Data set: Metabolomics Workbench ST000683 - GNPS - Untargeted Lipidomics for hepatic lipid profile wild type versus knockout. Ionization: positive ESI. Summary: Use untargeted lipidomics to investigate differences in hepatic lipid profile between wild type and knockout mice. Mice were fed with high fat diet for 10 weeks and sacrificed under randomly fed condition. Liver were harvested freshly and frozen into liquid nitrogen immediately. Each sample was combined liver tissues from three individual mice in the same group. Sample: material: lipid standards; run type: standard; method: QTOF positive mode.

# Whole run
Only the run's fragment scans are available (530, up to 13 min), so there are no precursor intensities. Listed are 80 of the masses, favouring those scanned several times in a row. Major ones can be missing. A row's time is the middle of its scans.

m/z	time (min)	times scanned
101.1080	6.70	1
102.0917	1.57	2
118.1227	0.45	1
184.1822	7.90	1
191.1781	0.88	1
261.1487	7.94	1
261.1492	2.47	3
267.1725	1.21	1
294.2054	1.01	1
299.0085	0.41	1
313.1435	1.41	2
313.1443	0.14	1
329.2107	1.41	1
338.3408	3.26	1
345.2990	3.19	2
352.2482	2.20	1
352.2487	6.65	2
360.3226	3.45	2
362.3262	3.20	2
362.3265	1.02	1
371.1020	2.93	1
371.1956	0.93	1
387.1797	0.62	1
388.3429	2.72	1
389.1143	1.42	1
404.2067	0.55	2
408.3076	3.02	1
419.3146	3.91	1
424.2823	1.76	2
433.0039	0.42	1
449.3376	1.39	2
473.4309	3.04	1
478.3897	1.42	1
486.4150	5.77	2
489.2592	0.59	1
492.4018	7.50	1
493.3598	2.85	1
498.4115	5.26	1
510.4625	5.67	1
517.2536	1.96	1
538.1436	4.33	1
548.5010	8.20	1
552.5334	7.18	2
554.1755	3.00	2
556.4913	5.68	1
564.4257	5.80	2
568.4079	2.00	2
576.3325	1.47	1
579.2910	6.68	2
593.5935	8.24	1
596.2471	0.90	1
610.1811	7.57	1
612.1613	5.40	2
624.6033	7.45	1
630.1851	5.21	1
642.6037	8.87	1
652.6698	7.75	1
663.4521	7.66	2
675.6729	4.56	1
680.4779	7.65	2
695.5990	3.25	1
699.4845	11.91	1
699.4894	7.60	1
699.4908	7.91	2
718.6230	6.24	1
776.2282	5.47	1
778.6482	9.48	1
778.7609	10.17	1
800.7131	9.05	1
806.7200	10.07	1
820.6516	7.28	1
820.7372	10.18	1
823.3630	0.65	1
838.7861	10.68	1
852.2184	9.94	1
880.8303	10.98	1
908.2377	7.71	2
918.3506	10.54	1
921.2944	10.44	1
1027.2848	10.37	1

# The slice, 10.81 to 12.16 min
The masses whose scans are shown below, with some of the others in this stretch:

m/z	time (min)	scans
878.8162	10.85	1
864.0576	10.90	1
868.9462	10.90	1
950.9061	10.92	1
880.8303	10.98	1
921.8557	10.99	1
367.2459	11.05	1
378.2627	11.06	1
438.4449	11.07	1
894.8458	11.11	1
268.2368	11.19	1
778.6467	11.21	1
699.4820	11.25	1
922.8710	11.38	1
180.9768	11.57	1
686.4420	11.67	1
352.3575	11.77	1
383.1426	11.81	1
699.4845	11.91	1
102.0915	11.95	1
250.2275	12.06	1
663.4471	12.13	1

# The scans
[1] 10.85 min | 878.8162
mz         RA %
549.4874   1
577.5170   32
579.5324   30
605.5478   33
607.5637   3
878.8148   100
triacylglycerol; TG 52:1; C55H104O6; [M+NH4]+.
Assigned peaks:
- m/z 577.5170 C37H69O4+
- m/z 579.5324 C37H71O4+
- m/z 605.5478 C39H73O4+
- m/z 607.5637 C39H75O4+
- m/z 878.8148 C55H108NO6+ (precursor)

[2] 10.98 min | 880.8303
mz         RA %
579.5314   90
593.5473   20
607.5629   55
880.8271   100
Ion C55H110NO6+, likely [M+NH4]+ of C55H106O6; structure open. Confidence 1.00. Class: Glycerolipids.
Assigned peaks:
- m/z 579.5314 C37H71O4+
- m/z 593.5473 C38H73O4+
- m/z 607.5629 C39H75O4+
- m/z 880.8271 C55H110NO6+ (precursor)

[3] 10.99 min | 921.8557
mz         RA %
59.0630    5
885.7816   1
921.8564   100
The ion is C57H113N2O6+. This ion alone may not settle the call.

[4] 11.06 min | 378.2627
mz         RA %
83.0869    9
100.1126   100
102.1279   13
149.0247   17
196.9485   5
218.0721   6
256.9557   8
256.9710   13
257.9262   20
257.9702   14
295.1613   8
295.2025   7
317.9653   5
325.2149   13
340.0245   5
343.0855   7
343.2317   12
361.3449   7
The ion is C22H36NO4+. Confidence 0.93.
Assigned peaks:
- m/z 100.1126 C6H14N+
- m/z 102.1279 C6H16N+
- m/z 325.2149 C22H29O2+ (2 H2O + NH3 lost)

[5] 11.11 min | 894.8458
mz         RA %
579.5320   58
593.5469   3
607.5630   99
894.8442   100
Ion C56H112NO6+, likely [M+NH4]+ of C56H108O6; structure open. Confidence 1.00. Class: Glycerolipids.
Assigned peaks:
- m/z 579.5320 C37H71O4+
- m/z 607.5630 C39H75O4+
- m/z 894.8442 C56H112NO6+ (precursor)

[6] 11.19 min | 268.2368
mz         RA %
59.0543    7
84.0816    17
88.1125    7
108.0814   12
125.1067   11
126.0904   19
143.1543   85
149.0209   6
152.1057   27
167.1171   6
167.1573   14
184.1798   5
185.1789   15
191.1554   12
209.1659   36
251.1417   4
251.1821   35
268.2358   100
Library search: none. No confident formula. Fragments with one fitting formula: 143.1543 C8H19N2+, 125.1067 C7H13N2+, 88.1125 C5H14N+.

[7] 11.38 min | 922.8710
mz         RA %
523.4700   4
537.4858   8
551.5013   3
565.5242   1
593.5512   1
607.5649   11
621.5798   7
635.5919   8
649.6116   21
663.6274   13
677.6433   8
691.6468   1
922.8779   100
Ion C58H116NO6+, likely [M+NH4]+ of C58H112O6; structure open. Confidence 0.98. Class: Glycerolipids.
Assigned peaks:
- m/z 523.4700 C33H63O4+
- m/z 537.4858 C34H65O4+
- m/z 551.5013 C35H67O4+
- m/z 593.5512 C38H73O4+
- m/z 607.5649 C39H75O4+
- m/z 621.5798 C40H77O4+
- m/z 635.5919 C41H79O4+
- m/z 649.6116 C42H81O4+
- m/z 663.6274 C43H83O4+
- m/z 677.6433 C44H85O4+
- m/z 922.8779 C58H116NO6+ (precursor)

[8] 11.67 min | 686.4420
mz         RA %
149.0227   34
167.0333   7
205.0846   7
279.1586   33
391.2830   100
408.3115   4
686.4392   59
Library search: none. Ranked ion formulas (unconfirmed): C43H60NO6+ 0.10.

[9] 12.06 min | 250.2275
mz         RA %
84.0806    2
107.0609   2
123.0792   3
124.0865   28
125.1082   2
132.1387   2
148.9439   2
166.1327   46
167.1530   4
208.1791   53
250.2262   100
Ion C15H28N3+, likely [M+H]+ of C15H27N3; structure open. Confidence 0.86.
Assigned peaks:
- m/z 124.0865 C6H10N3+ (C9H18 lost)
- m/z 125.1082 C7H13N2+ (C8H15N lost)
- m/z 166.1327 C9H16N3+ (C6H12 lost)
- m/z 167.1530 C10H19N2+ (C5H9N lost)
- m/z 208.1791 C12H22N3+ (C3H6 lost)
- m/z 250.2262 C15H28N3+ (precursor)

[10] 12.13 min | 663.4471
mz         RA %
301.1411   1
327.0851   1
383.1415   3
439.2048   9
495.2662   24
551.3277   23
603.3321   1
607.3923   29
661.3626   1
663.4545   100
Neutral formula C42H63O4P ([M+H]+); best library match Tris(2,4-di-tert-butylphenyl)phosphate, SMILES CC(C)(C)c1ccc(OP(=O)(Oc2ccc(C(C)(C)C)cc2C(C)(C)C)Oc2ccc(C(C)(C)C)cc2C(C)(C)C)c(C(C)(C)C)c1.
Assigned peaks:
- m/z 383.1415 C22H24O4P+
- m/z 439.2048 C26H32O4P+
- m/z 495.2662 C30H40O4P+ (C12H24 lost)
- m/z 551.3277 C34H48O4P+ (C8H16 lost)
- m/z 607.3923 C38H56O4P+ (C4H8 lost)
- m/z 663.4545 C42H64O4P+ (precursor)

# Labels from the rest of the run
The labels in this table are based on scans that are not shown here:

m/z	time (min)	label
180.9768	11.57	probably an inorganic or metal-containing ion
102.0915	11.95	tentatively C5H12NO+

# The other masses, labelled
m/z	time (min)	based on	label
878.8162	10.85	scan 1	TG 52:1, C55H104O6 [M+NH4]+
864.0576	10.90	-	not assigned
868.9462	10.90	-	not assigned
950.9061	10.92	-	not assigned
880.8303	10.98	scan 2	probably C55H106O6 [M+NH4]+
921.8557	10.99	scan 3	probably C57H113N2O6+
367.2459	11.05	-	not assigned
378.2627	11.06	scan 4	C22H36NO4+
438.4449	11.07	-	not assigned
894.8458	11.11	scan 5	probably C56H108O6 [M+NH4]+
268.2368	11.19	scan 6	not assigned
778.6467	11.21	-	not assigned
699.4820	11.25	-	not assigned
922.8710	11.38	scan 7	probably C58H112O6 [M+NH4]+
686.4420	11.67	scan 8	not assigned
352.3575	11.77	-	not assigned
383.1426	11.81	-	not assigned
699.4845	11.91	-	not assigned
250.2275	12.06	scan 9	probably C15H27N3 [M+H]+
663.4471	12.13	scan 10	putatively Tris(2,4-di-tert-butylphenyl)phosphate, C42H63O4P [M+H]+, usually a lab contaminant